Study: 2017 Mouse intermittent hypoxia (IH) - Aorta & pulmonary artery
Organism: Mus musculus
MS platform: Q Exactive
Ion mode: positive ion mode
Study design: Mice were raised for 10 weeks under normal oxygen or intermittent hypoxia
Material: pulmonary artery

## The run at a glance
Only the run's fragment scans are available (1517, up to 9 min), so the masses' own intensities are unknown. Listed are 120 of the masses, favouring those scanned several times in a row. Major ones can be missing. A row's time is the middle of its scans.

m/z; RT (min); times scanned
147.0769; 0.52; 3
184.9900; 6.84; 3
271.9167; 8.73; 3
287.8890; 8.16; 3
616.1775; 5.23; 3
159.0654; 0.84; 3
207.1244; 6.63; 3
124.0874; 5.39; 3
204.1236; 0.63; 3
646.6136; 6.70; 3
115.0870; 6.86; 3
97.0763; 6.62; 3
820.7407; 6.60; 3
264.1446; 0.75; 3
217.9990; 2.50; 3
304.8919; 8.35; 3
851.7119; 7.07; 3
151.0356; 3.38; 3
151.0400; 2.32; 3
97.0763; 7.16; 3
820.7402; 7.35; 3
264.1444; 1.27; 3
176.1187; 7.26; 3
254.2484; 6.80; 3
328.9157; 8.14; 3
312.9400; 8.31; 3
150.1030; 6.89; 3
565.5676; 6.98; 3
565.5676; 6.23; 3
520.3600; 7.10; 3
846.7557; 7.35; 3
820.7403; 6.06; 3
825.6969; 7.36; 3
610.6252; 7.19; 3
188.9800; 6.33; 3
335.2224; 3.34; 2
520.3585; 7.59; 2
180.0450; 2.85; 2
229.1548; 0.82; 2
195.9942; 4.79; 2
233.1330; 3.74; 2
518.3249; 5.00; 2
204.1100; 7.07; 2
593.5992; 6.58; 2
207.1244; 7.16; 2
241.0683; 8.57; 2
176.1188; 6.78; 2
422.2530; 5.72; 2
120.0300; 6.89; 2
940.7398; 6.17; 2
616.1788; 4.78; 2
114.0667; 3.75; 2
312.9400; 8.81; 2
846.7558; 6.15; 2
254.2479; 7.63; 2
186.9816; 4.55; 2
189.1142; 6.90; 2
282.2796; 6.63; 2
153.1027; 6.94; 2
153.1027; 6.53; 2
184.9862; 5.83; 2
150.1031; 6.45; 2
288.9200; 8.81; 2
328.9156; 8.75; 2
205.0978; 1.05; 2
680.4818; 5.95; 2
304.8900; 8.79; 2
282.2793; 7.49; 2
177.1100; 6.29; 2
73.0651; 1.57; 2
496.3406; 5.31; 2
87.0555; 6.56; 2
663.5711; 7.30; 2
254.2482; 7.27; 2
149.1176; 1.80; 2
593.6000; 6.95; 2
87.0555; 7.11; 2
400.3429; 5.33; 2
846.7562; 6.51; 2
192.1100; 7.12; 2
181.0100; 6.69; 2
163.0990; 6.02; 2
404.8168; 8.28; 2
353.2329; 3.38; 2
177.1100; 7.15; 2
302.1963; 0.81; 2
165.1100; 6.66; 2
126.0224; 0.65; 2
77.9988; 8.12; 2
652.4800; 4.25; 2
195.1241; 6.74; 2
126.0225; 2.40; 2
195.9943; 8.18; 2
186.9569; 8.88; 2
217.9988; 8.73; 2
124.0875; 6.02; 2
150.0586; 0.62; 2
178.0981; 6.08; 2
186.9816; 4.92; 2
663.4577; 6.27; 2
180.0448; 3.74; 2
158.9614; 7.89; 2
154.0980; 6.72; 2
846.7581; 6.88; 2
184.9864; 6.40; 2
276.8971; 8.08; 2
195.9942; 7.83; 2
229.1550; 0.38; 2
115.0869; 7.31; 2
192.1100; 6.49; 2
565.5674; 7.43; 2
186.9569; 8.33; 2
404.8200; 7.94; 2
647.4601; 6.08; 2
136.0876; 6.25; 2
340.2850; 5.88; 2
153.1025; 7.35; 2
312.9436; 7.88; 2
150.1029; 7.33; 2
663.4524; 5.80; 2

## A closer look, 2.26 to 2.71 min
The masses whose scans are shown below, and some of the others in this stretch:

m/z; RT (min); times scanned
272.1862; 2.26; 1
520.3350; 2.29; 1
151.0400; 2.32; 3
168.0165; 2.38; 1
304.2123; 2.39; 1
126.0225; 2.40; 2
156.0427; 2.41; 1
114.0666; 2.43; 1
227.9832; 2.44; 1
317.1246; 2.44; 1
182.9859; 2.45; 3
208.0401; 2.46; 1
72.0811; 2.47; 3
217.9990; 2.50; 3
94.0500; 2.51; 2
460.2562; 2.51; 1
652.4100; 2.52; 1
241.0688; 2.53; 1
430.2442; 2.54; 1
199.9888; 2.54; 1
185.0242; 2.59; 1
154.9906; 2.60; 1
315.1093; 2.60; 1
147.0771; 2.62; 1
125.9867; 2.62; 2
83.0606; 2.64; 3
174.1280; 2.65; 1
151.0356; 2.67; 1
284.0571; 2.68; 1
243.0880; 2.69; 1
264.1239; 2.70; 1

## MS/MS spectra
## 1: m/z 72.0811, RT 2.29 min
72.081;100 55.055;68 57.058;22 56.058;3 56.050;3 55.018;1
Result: Ion formula probably C4H10N+. Confidence 0.87.
Annotated peaks:
  m/z 55.055 C4H7+ loss of NH3
  m/z 56.050 C3H6N+ loss of CH4
  m/z 72.081 C4H10N+ precursor

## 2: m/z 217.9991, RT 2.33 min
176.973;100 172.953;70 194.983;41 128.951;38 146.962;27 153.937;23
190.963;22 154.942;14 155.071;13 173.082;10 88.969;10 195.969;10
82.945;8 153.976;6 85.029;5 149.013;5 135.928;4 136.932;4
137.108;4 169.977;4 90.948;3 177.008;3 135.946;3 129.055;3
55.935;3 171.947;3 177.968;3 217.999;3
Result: Reads as inorganic or metal-containing ion. Confidence 0.80.

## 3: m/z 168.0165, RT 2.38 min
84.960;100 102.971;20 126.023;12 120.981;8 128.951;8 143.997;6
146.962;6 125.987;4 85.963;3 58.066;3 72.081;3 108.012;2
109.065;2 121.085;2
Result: Reads as inorganic or metal-containing ion. Confidence 0.80.

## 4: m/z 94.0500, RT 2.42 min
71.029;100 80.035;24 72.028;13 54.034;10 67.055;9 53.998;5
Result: Ion formula probably C2H8NO3+. Another ion of the same compound would help confirm this. Much of the strong signal is not assigned to this ion.

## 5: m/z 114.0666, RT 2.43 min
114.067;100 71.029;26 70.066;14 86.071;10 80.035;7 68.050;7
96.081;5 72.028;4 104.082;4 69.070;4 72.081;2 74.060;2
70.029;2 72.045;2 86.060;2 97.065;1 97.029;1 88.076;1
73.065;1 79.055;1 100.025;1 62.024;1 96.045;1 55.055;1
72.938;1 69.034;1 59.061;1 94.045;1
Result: Ion formula probably C4H8N3O+. This spectrum alone may not be enough to confirm it.

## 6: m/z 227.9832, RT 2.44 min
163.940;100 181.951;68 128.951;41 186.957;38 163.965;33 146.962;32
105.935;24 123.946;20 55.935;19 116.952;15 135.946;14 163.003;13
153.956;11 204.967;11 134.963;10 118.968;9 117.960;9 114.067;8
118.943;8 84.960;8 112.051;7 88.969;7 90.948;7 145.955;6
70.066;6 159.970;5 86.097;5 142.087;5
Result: Reads as inorganic or metal-containing ion. Confidence 0.80.

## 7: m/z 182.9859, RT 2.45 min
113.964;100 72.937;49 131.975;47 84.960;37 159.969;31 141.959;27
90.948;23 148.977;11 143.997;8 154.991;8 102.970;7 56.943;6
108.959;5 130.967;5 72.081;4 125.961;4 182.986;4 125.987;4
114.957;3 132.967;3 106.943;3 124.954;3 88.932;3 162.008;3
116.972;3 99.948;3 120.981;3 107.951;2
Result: Reads as inorganic or metal-containing ion. Confidence 0.80.

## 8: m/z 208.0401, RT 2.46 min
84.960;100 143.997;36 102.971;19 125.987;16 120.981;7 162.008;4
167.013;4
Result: Likely calcium adduct ion: CaC7H10N3O2+. Confidence 0.80.

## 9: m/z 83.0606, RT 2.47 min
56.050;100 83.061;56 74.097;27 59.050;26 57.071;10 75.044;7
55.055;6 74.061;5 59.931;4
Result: Tentatively Fomepizole, Cc1cn[nH]c1 (C4H6N2, [M+H]+). Confidence 0.62. Class: Azoles.
Chance of each structure for C4H6N2 [M+H]+:
  Fomepizole, Cc1cn[nH]c1, p=0.62
  4-methylimidazole, Cc1cnc[nH]1, p=0.06
  other, p=0.32
Annotated peaks:
  m/z 56.050 C3H6N+ loss of HCN
  m/z 83.061 C4H7N2+ precursor

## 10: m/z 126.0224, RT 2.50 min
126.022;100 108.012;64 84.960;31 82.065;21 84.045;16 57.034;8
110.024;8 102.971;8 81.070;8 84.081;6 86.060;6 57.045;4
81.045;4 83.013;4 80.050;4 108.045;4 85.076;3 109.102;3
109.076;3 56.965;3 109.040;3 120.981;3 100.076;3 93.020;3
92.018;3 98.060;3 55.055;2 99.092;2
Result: Best structure, with high confidence: Taurine, NCCS(=O)(=O)O (C2H7NO3S, [M+H]+).

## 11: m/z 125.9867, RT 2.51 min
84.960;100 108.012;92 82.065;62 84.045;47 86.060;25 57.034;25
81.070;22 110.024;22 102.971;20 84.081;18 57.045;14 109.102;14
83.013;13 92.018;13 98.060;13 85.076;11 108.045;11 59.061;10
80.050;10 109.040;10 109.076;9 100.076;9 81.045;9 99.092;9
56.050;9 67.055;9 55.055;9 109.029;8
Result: No formula scored well. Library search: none.

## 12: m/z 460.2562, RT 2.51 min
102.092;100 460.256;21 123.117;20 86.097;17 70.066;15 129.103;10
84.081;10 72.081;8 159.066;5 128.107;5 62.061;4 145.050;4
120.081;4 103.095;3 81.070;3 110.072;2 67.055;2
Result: Small ions: 129.103 C6H13N2O+, 128.107 C7H14NO+, 123.117 C9H15+, 102.092 C5H12NO+, 86.097 C5H12N+, 84.081 C5H10N+, 72.081 C4H10N+, 70.066 C4H8N+. Often a marker: 86.097 (leucine or isoleucine immonium); isomers are possible. Formula candidates: C23H34N5O5+ 0.23. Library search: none.

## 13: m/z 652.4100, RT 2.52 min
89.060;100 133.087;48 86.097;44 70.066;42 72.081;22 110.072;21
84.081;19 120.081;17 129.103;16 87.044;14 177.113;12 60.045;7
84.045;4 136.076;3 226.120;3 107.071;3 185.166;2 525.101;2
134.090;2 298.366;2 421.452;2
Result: Ion formula probably C28H62NO15+. This spectrum alone may not be enough to confirm it. Confidence 0.57.
Annotated peaks:
  m/z 87.044 C4H7O2+
  m/z 89.060 C4H9O2+
  m/z 133.087 C6H13O3+
  m/z 177.113 C8H17O4+

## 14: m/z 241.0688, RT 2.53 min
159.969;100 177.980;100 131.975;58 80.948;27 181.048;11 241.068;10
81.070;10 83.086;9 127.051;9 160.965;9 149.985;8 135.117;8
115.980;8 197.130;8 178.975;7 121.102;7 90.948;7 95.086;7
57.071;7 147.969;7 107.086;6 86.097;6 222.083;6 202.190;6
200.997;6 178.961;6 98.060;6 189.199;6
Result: Composition C9H14NaO6+; not identified further. Much of the strong signal is not assigned to this ion.

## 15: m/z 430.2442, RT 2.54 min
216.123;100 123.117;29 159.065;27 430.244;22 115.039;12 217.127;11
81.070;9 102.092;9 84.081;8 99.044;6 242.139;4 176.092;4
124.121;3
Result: Likely COC(=O)CCC(=O)OCCN1C(C)(C)CC(OC(=O)CCC(=O)OC)CC1(C)C (C21H35NO8, [M+H]+). Confidence 0.78. Class: Carboxylic acids and derivatives.
Chance of each structure for C21H35NO8 [M+H]+:
  COC(=O)CCC(=O)OCCN1C(C)(C)CC(OC(=O)CCC(=O)OC)CC1(C)C, p=0.78
  other, p=0.22
Annotated peaks:
  m/z 81.070 C6H9+
  m/z 84.081 C5H10N+ tetrahydropyridinium (piperidine type)
  m/z 99.044 C5H7O2+
  m/z 102.092 C5H12NO+
  m/z 115.039 C5H7O3+ from *C(=O)CCC(=O)OC
  m/z 123.117 C9H15+
  m/z 159.065 C7H11O4+ from *CCOC(=O)CCC(=O)OC
  m/z 216.123 C10H18NO4+
  m/z 242.139 C12H20NO4+
  m/z 430.244 C21H36NO8+ precursor

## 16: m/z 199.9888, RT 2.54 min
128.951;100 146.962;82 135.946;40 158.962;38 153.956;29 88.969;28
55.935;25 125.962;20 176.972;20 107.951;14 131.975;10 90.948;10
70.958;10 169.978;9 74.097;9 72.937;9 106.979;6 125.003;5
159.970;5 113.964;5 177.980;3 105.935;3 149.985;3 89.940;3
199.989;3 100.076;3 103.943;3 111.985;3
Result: Reads as inorganic or metal-containing ion. Confidence 0.80.

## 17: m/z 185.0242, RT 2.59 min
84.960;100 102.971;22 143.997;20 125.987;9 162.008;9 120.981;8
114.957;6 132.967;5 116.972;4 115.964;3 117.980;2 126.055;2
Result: Likely calcium adduct ion: CaC5H9N2O3+. Confidence 0.68.

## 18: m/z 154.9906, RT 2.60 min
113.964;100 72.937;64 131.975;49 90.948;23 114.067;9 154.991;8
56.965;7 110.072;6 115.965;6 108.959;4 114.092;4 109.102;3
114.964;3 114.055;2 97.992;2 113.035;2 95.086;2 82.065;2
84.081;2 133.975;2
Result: Reads as inorganic or metal-containing ion. Confidence 0.80.

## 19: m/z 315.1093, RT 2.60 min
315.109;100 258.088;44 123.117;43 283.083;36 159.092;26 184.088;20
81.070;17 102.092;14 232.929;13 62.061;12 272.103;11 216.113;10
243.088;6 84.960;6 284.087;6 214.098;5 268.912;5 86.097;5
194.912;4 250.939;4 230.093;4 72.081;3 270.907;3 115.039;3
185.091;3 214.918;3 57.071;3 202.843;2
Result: Likely formula C15H14N4O4 ([M+H]+, ion C15H15N4O4+). Confidence 0.87.
Annotated peaks:
  m/z 57.071 C4H9+
  m/z 62.061 C2H8NO+
  m/z 81.070 C6H9+
  m/z 115.039 C5H7O3+
  m/z 159.092 C10H11N2+
  m/z 184.088 C11H10N3+
  m/z 214.098 C12H12N3O+
  m/z 216.113 C12H14N3O+ loss of C3HNO3
  m/z 230.093 C12H12N3O2+ loss of C3H3NO2
  m/z 243.088 C12H11N4O2+ loss of C3H4O2
  m/z 258.088 C13H12N3O3+ loss of C2H3NO
  m/z 272.103 C14H14N3O3+ loss of HNCO
  m/z 283.083 C14H11N4O3+ loss of CH4O
  m/z 315.109 C15H15N4O4+ precursor

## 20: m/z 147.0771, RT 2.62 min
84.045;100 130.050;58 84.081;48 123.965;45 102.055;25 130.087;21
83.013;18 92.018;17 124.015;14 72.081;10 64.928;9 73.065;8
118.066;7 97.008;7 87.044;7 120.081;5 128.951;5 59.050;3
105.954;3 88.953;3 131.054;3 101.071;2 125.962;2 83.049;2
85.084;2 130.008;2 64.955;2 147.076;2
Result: Likely Glutamine, NC(=O)CCC(N)C(=O)O (C5H10N2O3, [M+H]+). Confidence 0.89. Class: Carboxylic acids and derivatives.
Chance of each structure for C5H10N2O3 [M+H]+:
  Glutamine, NC(=O)CCC(N)C(=O)O, p=0.89
  other, p=0.11
Annotated peaks:
  m/z 72.081 C4H10N+ loss of CHNO3
  m/z 73.065 C4H9O+ loss of CH2N2O2
  m/z 83.013 C4H3O2+
  m/z 84.045 C4H6NO+ loss of CH5NO2
  m/z 87.044 C4H7O2+ loss of CH4N2O
  m/z 102.055 C4H8NO2+ loss of CH3NO
  m/z 130.050 C5H8NO3+ loss of NH3
  m/z 147.076 C5H11N2O3+ precursor

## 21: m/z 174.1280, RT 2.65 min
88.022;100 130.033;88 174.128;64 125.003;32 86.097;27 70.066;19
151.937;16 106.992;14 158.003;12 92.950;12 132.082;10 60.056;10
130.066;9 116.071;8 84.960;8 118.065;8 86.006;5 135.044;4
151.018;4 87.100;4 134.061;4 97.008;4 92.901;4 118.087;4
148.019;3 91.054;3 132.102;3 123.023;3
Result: Ion formula probably C12H16N+. This spectrum alone may not be enough to confirm it. Much of the strong signal is not assigned to this ion.

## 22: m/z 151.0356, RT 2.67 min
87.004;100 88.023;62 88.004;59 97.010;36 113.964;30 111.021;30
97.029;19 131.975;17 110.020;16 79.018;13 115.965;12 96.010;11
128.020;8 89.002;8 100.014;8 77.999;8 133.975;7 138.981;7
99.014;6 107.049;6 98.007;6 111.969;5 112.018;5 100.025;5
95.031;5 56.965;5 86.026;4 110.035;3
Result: Small ions: 97.029 C5H5O2+. No formula scored well. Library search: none.

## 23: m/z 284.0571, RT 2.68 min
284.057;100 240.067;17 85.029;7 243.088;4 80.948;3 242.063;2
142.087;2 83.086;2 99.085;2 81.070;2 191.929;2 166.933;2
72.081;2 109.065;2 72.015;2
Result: Precursor loses CO2 to 240.067. Small ions: 109.065 C7H9O+, 85.029 C4H5O2+, 83.086 C6H11+, 81.070 C6H9+, 72.081 C4H10N+. Formula candidates: C10H13F3NO3S+ 0.43. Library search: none.

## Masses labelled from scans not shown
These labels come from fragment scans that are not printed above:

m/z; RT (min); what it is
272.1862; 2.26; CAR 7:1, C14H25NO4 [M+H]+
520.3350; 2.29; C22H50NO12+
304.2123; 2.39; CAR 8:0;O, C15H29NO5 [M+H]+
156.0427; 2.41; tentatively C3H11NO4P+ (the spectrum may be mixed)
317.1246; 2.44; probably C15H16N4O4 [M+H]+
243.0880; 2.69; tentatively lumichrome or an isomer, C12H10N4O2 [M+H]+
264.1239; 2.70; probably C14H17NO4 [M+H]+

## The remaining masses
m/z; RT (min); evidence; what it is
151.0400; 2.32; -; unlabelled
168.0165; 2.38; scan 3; probably an inorganic or metal-containing ion
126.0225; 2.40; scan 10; likely Taurine, C2H7NO3S [M+H]+
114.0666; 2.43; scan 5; tentatively C4H8N3O+
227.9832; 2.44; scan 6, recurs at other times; probably an inorganic or metal-containing ion (perhaps background, or a peak's tail)
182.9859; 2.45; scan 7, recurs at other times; probably an inorganic or metal-containing ion (perhaps background, or a peak's tail)
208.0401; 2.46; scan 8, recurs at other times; probably a calcium adduct ion (perhaps background, or a peak's tail)
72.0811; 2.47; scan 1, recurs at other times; tentatively C4H10N+ (perhaps background, or a peak's tail)
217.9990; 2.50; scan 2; probably an inorganic or metal-containing ion
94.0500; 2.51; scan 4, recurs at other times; tentatively C2H8NO3+ (the spectrum may be mixed) (perhaps background, or a peak's tail)
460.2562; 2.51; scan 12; unlabelled
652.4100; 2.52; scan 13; tentatively C28H62NO15+
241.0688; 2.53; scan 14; probably C9H14NaO6+ (the spectrum may be mixed)
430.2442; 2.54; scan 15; likely COC(=O)CCC(=O)OCCN1C(C)(C)CC(OC(=O)CCC(=O)OC)CC1(C)C, C21H35NO8 [M+H]+, usually a lab contaminant
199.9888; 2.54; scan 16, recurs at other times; probably an inorganic or metal-containing ion (perhaps background, or a peak's tail)
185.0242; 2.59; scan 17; probably a calcium adduct ion
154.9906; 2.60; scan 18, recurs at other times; probably an inorganic or metal-containing ion (perhaps background, or a peak's tail)
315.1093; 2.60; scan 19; probably C15H14N4O4 [M+H]+
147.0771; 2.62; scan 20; likely Glutamine, C5H10N2O3 [M+H]+
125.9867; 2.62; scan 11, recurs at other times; unlabelled (perhaps background, or a peak's tail)
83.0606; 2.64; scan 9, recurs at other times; tentatively Fomepizole, C4H6N2 [M+H]+ (perhaps background, or a peak's tail)
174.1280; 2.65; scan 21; tentatively C12H16N+ (the spectrum may be mixed)
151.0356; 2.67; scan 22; unlabelled
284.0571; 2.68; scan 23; unlabelled